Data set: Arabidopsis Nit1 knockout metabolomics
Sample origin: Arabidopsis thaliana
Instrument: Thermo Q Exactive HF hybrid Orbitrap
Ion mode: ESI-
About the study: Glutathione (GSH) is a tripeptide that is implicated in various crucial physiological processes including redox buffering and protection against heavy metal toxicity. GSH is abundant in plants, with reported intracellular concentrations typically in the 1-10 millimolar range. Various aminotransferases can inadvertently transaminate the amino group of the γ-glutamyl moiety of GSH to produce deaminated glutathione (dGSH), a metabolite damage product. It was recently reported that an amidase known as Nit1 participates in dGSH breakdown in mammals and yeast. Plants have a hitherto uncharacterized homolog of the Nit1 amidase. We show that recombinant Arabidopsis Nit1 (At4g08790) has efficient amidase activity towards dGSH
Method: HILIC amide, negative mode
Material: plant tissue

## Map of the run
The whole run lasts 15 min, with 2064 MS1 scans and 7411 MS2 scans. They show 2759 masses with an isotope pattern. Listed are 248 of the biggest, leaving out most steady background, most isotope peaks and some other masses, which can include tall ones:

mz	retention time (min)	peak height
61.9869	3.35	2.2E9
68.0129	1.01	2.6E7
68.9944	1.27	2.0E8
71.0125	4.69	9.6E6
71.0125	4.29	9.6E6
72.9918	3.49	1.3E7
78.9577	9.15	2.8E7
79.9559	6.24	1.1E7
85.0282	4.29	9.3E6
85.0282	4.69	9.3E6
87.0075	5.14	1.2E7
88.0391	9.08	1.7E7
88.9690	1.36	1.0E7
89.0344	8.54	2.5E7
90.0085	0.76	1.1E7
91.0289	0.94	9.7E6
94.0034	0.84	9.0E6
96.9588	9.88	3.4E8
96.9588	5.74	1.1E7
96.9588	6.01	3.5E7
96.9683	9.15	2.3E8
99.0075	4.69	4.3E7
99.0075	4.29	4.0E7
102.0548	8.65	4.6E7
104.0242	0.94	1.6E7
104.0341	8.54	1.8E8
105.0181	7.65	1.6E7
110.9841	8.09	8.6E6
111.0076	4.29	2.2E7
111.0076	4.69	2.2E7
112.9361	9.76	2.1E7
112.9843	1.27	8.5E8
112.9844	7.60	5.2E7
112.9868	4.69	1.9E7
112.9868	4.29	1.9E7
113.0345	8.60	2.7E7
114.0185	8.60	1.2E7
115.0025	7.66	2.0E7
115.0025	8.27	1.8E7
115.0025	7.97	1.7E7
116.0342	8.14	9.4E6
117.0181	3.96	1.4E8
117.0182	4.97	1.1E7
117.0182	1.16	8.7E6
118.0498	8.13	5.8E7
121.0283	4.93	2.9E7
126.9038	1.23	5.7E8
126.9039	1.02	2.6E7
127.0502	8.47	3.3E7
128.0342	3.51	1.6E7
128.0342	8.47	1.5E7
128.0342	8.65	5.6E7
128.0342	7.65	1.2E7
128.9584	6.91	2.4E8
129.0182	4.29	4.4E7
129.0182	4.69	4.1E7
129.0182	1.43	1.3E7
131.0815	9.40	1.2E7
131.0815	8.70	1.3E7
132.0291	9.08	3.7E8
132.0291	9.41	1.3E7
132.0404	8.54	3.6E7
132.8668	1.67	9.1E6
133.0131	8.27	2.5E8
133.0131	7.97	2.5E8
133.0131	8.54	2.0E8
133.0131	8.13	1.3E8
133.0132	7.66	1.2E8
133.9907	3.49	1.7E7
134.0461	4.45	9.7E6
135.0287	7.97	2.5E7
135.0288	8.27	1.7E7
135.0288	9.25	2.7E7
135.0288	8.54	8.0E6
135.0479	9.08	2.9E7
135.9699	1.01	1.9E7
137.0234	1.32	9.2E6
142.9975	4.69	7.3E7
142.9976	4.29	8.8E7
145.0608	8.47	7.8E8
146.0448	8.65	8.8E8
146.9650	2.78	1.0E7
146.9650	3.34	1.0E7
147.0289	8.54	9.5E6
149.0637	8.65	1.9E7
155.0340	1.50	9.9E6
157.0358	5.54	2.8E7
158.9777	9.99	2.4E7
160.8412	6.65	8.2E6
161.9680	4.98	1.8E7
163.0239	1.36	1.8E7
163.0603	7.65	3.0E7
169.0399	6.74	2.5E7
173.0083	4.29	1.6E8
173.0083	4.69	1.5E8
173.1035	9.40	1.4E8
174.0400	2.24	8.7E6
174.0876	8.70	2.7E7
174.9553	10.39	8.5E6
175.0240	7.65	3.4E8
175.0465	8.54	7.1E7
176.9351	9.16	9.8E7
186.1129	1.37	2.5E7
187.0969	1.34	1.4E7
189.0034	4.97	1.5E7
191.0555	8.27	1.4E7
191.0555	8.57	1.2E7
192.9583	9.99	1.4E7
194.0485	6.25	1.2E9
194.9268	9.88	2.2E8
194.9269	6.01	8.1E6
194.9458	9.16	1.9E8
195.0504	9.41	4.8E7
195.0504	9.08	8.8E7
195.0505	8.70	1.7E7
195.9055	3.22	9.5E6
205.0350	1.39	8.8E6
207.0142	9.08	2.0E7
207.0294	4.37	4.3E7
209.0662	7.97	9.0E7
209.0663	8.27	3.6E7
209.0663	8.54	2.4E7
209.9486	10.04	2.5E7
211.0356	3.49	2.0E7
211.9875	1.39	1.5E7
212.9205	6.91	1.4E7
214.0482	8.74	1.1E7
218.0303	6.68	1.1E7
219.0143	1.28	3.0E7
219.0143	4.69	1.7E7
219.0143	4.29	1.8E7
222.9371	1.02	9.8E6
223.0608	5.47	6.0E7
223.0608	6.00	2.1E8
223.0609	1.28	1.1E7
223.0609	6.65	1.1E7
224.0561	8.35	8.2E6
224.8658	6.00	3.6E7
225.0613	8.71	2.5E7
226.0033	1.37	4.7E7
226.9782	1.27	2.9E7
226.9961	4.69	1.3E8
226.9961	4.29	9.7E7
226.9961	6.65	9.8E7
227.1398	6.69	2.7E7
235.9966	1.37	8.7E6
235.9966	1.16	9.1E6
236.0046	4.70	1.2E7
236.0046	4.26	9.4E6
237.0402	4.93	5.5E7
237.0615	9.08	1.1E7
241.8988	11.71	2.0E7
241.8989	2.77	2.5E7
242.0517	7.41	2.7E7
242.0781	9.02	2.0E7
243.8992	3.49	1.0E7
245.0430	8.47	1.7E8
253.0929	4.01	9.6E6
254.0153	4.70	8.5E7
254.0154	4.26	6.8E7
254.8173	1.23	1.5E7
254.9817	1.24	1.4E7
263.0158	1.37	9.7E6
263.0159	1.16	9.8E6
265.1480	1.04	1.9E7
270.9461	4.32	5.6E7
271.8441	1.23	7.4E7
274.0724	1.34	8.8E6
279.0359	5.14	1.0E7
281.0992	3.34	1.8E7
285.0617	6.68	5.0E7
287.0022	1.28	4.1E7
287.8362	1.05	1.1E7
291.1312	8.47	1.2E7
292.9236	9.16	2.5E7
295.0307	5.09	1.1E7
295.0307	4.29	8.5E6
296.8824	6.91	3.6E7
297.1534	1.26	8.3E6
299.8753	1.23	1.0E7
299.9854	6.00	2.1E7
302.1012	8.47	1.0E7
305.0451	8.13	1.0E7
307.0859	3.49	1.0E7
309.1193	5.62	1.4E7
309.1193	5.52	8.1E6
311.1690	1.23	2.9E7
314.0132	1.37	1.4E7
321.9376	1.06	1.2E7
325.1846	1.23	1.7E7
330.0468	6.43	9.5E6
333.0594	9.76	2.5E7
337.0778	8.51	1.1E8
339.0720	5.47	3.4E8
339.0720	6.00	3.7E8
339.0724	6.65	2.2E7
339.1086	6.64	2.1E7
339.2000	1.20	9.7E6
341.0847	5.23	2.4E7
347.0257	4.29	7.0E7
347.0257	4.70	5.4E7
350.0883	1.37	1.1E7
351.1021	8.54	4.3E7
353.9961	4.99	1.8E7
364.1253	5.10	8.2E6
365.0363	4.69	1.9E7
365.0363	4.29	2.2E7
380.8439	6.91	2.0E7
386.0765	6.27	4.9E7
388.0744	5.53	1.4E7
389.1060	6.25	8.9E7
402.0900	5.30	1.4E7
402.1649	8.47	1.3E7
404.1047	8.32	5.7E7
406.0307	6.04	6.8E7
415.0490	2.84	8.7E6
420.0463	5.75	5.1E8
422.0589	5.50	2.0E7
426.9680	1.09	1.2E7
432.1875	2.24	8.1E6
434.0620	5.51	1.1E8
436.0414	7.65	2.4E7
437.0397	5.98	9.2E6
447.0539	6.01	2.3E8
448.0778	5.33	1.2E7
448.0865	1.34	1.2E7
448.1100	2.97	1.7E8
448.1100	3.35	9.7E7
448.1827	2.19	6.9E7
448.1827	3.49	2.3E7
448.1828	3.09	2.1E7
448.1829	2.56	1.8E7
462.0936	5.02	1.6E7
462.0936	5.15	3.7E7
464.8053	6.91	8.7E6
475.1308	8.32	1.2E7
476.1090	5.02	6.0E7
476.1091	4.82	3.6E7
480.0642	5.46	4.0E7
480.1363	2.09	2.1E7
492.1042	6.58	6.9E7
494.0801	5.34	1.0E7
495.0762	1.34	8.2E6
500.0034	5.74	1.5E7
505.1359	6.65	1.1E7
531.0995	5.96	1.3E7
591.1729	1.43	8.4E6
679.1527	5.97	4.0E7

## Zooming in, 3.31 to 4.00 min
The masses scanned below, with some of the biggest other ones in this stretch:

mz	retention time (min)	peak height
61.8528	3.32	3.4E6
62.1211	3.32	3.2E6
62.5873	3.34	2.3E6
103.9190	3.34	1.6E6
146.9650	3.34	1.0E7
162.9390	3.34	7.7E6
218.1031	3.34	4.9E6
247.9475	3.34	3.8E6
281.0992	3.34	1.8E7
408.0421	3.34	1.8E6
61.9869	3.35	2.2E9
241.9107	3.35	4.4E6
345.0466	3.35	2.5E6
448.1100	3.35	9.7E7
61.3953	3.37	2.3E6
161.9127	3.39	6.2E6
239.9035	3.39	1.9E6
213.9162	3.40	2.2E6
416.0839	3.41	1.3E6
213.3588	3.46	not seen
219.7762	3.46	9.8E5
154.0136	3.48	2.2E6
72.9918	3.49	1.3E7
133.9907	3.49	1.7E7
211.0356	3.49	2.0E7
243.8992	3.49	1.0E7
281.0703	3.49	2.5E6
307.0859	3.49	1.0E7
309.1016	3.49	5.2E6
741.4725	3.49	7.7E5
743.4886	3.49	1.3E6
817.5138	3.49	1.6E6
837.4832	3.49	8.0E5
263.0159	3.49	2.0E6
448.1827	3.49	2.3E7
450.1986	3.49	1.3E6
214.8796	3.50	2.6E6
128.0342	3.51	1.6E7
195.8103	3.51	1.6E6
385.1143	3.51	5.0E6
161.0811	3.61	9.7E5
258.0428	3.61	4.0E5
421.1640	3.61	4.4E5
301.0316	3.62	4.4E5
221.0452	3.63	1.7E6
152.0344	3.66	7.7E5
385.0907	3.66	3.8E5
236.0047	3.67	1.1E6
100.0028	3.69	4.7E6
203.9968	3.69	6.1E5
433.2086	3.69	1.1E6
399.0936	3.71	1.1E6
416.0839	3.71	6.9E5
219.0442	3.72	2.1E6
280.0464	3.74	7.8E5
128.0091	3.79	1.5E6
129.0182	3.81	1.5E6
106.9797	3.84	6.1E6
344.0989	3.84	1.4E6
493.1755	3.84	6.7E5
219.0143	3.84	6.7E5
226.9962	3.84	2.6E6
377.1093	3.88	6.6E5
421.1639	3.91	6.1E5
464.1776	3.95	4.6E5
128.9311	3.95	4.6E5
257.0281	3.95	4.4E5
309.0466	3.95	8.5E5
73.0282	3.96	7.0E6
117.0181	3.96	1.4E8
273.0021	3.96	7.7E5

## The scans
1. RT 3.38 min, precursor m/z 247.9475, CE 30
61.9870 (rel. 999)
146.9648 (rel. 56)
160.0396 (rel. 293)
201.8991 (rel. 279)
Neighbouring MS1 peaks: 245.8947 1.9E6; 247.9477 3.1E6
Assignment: Reads as inorganic or metal-containing ion.

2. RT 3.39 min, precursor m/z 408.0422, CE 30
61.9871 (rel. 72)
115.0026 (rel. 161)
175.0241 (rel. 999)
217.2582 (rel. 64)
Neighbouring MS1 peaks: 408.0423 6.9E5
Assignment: Fragments with one fitting formula: 115.0026 C4H3O4-. Ranked ion formulas (unconfirmed): C13H14NO14-, score 0.29; C14H18NO9S2-, score 0.27.

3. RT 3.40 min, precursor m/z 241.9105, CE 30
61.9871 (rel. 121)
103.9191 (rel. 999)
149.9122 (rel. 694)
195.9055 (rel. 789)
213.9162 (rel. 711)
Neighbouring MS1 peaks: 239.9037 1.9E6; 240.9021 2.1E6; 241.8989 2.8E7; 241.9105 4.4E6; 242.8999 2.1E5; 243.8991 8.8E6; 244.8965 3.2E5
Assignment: Reads as inorganic or metal-containing ion. The spectrum may be mixed.

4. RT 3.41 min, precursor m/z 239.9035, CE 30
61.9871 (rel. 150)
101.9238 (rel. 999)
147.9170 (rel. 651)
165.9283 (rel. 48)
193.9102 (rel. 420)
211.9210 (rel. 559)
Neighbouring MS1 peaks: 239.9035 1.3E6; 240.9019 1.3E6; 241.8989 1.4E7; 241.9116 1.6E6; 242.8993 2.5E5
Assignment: Reads as inorganic or metal-containing ion.

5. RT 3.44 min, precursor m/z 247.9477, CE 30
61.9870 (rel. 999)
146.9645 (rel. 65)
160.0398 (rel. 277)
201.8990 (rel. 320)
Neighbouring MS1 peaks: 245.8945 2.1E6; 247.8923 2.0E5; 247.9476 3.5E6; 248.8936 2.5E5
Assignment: Reads as inorganic or metal-containing ion.

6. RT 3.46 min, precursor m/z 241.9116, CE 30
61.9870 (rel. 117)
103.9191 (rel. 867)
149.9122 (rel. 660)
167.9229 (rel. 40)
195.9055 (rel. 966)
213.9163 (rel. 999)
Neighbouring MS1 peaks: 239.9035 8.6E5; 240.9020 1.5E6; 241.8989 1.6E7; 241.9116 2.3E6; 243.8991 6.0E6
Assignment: Reads as inorganic or metal-containing ion. The spectrum may be mixed.

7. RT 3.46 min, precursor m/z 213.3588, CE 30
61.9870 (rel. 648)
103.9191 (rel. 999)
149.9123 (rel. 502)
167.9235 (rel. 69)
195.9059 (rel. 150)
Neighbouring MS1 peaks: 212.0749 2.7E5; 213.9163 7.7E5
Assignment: Reads as inorganic or metal-containing ion.

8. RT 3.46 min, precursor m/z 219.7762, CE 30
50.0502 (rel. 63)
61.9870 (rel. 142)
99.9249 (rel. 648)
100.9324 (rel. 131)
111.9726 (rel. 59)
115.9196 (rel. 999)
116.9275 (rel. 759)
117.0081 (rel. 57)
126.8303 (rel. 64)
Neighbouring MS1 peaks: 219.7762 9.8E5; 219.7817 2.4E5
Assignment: Reads as inorganic or metal-containing ion.

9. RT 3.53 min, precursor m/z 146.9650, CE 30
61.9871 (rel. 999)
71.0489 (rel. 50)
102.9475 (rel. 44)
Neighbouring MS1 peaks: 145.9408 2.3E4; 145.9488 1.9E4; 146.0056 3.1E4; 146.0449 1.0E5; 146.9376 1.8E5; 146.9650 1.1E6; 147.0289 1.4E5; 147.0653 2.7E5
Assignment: Reads as inorganic or metal-containing ion.

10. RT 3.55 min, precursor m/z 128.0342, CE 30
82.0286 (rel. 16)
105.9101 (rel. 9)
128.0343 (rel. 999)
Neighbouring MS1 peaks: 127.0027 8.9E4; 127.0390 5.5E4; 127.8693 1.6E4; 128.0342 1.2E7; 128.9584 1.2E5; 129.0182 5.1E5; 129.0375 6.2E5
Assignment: The ion is C5H6NO3-. This scan alone may not settle the call.
Peaks: 82.0286 C4H4NO- (loss of CH2O2) | 128.0343 C5H6NO3- (precursor)

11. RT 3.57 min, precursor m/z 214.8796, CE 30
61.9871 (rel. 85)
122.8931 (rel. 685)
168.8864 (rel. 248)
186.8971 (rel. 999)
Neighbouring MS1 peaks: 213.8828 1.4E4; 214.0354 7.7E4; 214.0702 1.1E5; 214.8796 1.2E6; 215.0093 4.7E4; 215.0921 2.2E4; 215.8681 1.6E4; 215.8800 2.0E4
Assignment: Reads as inorganic or metal-containing ion.

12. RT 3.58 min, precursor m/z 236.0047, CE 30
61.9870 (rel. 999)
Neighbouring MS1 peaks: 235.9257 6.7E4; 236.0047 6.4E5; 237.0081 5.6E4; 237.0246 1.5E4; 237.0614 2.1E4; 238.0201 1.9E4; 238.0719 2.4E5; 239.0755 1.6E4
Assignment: Ranked ion formulas (unconfirmed): C6H6NO9-, score 0.51; C7H10NO4S2-, score 0.48.

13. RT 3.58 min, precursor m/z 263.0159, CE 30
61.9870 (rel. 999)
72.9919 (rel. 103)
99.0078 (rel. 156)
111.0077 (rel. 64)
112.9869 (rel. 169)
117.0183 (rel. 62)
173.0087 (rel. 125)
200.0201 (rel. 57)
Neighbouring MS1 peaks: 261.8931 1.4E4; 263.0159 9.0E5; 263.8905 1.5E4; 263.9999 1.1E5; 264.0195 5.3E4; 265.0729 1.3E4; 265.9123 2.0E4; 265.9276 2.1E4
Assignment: Best ion formula, uncertain: C7H7N2O9-.
Peaks: 72.9919 C2HO3- (loss of C5H6N2O6) | 99.0078 C4H3O3- (loss of C3H4N2O6) | 111.0077 C5H3O3- (loss of C2H4N2O6) | 112.9869 C4HO4- (loss of C3H6N2O5) | 117.0183 C4H5O4- (loss of C3H2N2O5) | 173.0087 C6H5O6- (loss of CH2N2O3)

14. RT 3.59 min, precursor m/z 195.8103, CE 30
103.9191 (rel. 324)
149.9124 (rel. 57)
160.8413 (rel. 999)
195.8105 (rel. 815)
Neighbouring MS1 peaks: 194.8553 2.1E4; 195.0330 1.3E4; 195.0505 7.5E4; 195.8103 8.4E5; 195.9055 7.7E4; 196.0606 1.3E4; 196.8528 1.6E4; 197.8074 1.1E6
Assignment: Reads as inorganic or metal-containing ion. This scan alone may not settle the call.

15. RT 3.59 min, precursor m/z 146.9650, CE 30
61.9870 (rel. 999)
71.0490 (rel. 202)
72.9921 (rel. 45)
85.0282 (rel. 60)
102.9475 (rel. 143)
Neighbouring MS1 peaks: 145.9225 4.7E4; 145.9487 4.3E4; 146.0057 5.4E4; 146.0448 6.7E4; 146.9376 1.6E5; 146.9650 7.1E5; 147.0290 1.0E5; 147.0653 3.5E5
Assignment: Reads as inorganic or metal-containing ion. This scan alone may not settle the call.

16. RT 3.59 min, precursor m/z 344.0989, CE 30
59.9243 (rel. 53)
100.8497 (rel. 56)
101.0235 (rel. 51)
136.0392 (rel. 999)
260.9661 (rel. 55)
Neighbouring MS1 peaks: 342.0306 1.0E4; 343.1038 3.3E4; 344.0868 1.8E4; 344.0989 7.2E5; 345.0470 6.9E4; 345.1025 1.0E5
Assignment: Best ion formula, uncertain: C14H18NO9-. This scan alone may not settle the call.
Peaks: 101.0235 C4H5O3- | 136.0392 C7H6NO2-
Ranked candidates for C13H17NO7 [M+HCOO]-: 14% NC(=O)c1ccc(OC2OC(CO)C(O)C(O)C2O)cc1 | 6% anthraniloyl-O-glucose, Nc1ccccc1C(=O)OC1OC(CO)C(O)C(O)C1O | 5% NC(=O)c1cccc(OC2OC(CO)C(O)C(O)C2O)c1 | 75% not listed

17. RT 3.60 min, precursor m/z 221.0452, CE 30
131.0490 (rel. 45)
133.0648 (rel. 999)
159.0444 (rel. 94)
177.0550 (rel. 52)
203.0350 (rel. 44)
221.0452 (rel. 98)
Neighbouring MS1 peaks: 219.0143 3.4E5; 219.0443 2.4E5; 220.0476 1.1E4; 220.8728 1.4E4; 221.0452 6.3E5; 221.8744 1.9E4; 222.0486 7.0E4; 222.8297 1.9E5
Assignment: [M-H]- of C11H10O5, probably 2-Succinylbenzoate, O=C(O)CCC(=O)c1ccccc1C(=O)O. Class: Organooxygen compounds.
Peaks: 131.0490 C9H7O- (loss of C2H2O4) | 133.0648 C9H9O- (loss of C2O4) | 159.0444 C10H7O2- (loss of CH2O3) | 177.0550 C10H9O3- (loss of CO2) | 203.0350 C11H7O4- (loss of H2O) | 221.0452 C11H9O5- (precursor)
Ranked candidates for C11H10O5 [M-H]-: 74% 2-Succinylbenzoate, O=C(O)CCC(=O)c1ccccc1C(=O)O | 26% not listed

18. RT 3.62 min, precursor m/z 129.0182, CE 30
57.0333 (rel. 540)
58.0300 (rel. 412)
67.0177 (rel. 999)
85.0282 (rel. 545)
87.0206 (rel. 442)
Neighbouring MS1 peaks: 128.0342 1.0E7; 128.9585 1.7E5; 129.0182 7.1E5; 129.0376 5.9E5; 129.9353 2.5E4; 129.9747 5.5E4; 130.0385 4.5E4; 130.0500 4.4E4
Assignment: Best ion formula, uncertain: C5H5O4-. The spectrum may be mixed.
Peaks: 57.0333 C3H5O- (loss of C2O3) | 67.0177 C4H3O- (loss of CH2O3) | 85.0282 C4H5O2- (loss of CO2)

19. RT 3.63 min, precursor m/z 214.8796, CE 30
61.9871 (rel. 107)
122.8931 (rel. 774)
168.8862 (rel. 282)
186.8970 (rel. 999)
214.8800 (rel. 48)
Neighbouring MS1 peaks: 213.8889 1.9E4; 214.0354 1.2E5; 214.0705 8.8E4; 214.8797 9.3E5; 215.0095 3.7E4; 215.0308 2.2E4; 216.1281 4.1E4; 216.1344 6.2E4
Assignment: Reads as inorganic or metal-containing ion.

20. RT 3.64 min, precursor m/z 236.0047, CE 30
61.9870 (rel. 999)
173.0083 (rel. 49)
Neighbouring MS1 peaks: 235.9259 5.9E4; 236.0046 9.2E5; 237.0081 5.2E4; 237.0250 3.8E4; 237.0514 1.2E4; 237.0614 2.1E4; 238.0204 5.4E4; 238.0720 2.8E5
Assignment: Ranked ion formulas (unconfirmed): C6H6NO9-, score 0.59; C7H10NO4S2-, score 0.40.

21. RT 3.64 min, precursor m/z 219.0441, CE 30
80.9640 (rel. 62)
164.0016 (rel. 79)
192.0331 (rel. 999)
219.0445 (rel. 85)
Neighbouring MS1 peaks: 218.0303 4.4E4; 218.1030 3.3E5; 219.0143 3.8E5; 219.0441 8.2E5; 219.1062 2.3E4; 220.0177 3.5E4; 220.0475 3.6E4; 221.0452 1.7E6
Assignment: Neutral losses: HCN to 192.0331. Ranked ion formulas (unconfirmed): C7H11N2O4S-, score 0.74; C10H8ClN4-, score 0.26. If right, neutral C7H12N2O4S, [M-H]-. Assuming C7H11N2O4S-: assigned product ions: 192.0331 C6H10NO4S-, 164.0016 C4H6NO4S-, 80.9640 HO3S-.

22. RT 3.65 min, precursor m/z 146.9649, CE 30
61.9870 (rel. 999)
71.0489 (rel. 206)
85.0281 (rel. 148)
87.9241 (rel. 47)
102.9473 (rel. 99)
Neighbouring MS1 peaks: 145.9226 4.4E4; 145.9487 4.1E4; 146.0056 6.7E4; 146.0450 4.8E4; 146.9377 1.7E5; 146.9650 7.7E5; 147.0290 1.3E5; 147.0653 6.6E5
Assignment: Reads as inorganic or metal-containing ion. This scan alone may not settle the call. The spectrum may be mixed.

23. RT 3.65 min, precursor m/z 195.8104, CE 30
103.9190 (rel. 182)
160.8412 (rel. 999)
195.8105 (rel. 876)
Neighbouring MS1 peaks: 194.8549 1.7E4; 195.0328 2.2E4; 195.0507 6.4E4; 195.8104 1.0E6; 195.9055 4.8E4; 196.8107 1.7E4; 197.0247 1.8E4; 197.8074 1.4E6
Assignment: Reads as inorganic or metal-containing ion. This scan alone may not settle the call.

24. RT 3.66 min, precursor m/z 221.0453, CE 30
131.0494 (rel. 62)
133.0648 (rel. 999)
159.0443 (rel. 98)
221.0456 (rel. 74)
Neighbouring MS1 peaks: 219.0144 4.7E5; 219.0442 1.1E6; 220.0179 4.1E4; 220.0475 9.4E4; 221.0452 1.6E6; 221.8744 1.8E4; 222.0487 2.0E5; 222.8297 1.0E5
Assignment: [M-H]- of C11H10O5, probably 2-Succinylbenzoate, O=C(O)CCC(=O)c1ccccc1C(=O)O. Class: Organooxygen compounds.
Peaks: 131.0494 C9H7O- (loss of C2H2O4) | 133.0648 C9H9O- (loss of C2O4) | 159.0443 C10H7O2- (loss of CH2O3) | 221.0456 C11H9O5- (precursor)
Ranked candidates for C11H10O5 [M-H]-: 74% 2-Succinylbenzoate, O=C(O)CCC(=O)c1ccccc1C(=O)O | 26% not listed

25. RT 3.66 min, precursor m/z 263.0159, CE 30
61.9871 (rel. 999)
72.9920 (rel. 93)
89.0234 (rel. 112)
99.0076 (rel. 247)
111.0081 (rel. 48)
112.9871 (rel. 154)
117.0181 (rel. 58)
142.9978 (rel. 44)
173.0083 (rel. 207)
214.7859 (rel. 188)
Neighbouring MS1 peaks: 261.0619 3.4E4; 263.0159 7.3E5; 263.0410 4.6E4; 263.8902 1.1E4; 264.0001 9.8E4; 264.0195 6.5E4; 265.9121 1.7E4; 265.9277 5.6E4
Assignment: Best ion formula, uncertain: C7H7N2O9-.
Peaks: 72.9920 C2HO3- (loss of C5H6N2O6) | 89.0234 C3H5O3- (loss of C4H2N2O6) | 99.0076 C4H3O3- (loss of C3H4N2O6) | 111.0081 C5H3O3- (loss of C2H4N2O6) | 112.9871 C4HO4- (loss of C3H6N2O5) | 117.0181 C4H5O4- (loss of C3H2N2O5) | 142.9978 C5H3O5- (loss of C2H4N2O4) | 173.0083 C6H5O6- (loss of CH2N2O3)

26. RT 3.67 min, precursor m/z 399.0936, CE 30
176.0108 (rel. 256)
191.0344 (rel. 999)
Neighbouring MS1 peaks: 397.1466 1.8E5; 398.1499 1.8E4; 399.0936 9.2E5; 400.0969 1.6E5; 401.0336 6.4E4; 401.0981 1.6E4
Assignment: Tentatively Scopolin, COc1cc2ccc(=O)oc2cc1OC1OC(CO)C(O)C(O)C1O or a related isomer (C16H18O9, [M+HCOO]-).
Peaks: 191.0344 C10H7O4-

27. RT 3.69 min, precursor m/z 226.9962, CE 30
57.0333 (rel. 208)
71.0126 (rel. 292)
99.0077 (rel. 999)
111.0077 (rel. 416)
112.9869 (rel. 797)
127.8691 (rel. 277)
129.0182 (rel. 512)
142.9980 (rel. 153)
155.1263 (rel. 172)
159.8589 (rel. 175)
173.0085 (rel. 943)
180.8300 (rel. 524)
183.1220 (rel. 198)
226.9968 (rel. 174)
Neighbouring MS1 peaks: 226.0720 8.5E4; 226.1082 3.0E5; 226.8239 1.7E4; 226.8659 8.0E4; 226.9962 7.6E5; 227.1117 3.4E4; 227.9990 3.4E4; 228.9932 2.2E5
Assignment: Best ion formula, uncertain: C6H8ClO7-.
Peaks: 57.0333 C3H5O- (loss of C3H3ClO6) | 71.0126 C3H3O2- (loss of C3H5ClO5) | 99.0077 C4H3O3- (loss of C2H5ClO4) | 111.0077 C5H3O3- | 112.9869 C4HO4- | 129.0182 C5H5O4- (loss of CH3ClO3) | 142.9980 C5H3O5- | 173.0085 C6H5O6- | 226.9968 C6H8ClO7- (precursor)
Ranked candidates for C6H8O7 [M+Cl]-: 13% O=C1OC(C(O)CO)C2(O)OC12O | 12% 5-[(1S)-1,2-dihydroxyethyl]-3,3-dihydroxyoxolane-2,4-dione, O=C1OC(C(O)CO)C(=O)C1(O)O | 75% not listed

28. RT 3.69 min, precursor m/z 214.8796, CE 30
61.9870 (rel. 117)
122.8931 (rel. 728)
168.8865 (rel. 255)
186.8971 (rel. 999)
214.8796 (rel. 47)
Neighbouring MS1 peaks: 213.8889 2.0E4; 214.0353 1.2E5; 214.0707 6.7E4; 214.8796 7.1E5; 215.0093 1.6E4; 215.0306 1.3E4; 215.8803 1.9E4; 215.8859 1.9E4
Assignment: Reads as inorganic or metal-containing ion.

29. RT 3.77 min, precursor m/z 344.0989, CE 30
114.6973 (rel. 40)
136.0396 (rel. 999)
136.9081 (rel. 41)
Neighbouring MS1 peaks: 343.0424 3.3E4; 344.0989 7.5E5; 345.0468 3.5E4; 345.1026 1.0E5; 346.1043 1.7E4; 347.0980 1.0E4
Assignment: Best ion formula, uncertain: C14H18NO9-. This scan alone may not settle the call.
Peaks: 136.0396 C7H6NO2-
Ranked candidates for C13H17NO7 [M+HCOO]-: 20% NC(=O)c1ccc(OC2OC(CO)C(O)C(O)C2O)cc1 | 8% anthraniloyl-O-glucose, Nc1ccccc1C(=O)OC1OC(CO)C(O)C(O)C1O | 8% NC(=O)c1cccc(OC2OC(CO)C(O)C(O)C2O)c1 | 3% p-PAPA-Glc, Nc1ccc(C(=O)OC2OC(CO)C(O)C(O)C2O)cc1 | 61% not listed

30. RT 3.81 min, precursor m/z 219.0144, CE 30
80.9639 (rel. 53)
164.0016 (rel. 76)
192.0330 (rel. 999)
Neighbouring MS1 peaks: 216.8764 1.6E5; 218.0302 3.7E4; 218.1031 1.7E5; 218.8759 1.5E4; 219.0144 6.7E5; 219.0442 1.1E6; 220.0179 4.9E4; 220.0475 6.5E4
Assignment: The ion is C7H7O8-. This scan alone may not settle the call. Much of the strong signal is not assigned to this ion. The spectrum may be mixed.

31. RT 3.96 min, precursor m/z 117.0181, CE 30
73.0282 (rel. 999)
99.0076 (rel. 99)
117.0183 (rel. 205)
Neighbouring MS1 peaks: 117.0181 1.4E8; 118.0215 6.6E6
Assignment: The ion is C4H5O4-.
Peaks: 73.0282 C3H5O2- (loss of CO2) | 99.0076 C4H3O3- (loss of H2O) | 117.0183 C4H5O4- (precursor)

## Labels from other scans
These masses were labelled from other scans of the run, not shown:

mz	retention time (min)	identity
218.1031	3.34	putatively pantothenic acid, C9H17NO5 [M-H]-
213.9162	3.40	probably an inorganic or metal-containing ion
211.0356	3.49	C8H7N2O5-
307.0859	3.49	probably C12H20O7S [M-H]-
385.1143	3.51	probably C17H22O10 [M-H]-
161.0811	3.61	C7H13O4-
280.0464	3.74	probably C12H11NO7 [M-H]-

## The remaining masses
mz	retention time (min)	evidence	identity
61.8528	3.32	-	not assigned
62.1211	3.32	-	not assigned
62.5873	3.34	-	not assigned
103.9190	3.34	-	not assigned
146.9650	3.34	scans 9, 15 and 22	probably an inorganic or metal-containing ion
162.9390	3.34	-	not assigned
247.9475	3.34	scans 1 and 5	probably an inorganic or metal-containing ion
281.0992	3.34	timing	probably [M+NO3]- of the molecule that gives 218.1031 (putatively pantothenic acid)
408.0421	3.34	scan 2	not assigned
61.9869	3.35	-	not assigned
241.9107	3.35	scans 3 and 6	probably an inorganic or metal-containing ion
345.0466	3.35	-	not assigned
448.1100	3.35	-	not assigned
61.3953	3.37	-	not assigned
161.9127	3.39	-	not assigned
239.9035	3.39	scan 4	probably an inorganic or metal-containing ion
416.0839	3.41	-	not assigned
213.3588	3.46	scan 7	probably an inorganic or metal-containing ion (not in the survey scan, so doubtful)
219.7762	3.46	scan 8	probably an inorganic or metal-containing ion
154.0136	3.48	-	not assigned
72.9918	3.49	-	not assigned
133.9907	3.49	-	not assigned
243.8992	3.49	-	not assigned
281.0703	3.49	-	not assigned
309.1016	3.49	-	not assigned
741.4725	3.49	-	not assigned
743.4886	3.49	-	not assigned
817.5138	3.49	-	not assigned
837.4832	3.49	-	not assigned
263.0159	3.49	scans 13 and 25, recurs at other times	tentatively C7H7N2O9- (perhaps background, or a peak's tail)
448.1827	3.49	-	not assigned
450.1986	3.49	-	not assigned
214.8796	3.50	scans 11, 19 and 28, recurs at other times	probably an inorganic or metal-containing ion (perhaps background, or a peak's tail)
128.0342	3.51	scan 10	probably C5H6NO3-
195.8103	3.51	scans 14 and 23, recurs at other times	probably an inorganic or metal-containing ion (perhaps background, or a peak's tail)
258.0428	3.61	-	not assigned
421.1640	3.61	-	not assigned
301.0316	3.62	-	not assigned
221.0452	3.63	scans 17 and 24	likely 2-Succinylbenzoate, C11H10O5 [M-H]-
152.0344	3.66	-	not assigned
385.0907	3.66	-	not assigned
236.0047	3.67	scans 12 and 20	not assigned
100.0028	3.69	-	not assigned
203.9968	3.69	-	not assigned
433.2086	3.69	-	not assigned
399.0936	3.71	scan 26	tentatively Scopolin or an isomer, C16H18O9 [M+HCOO]-
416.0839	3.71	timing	probably [M+NO3]- of the molecule that gives 399.0936 (tentatively Scopolin or an isomer)
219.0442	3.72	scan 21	not assigned
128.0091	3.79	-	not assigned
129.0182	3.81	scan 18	tentatively C5H5O4- (the spectrum may be mixed)
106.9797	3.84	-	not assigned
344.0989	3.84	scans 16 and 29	tentatively C14H18NO9-
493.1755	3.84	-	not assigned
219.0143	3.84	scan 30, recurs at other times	probably C7H7O8- (the spectrum may be mixed) (perhaps background, or a peak's tail)
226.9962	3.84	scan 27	tentatively C6H8ClO7-
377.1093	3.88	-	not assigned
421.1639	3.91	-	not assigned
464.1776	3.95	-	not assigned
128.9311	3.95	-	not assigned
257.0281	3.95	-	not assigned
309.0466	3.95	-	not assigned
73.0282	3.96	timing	probably an in-source fragment of the molecule that gives 117.0181 (C4H5O4-)
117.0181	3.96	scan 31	C4H5O4-
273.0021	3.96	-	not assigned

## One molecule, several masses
- At 3.34 min, 2 masses probably come from one molecule, putatively pantothenic acid (C9H17NO5): 218.1031 [M-H]- and 281.0992 [M+NO3]-.
- At 3.71 min, 2 masses probably come from one molecule, tentatively Scopolin or an isomer (C16H18O9): 399.0936 [M+HCOO]- and 416.0839 [M+NO3]-.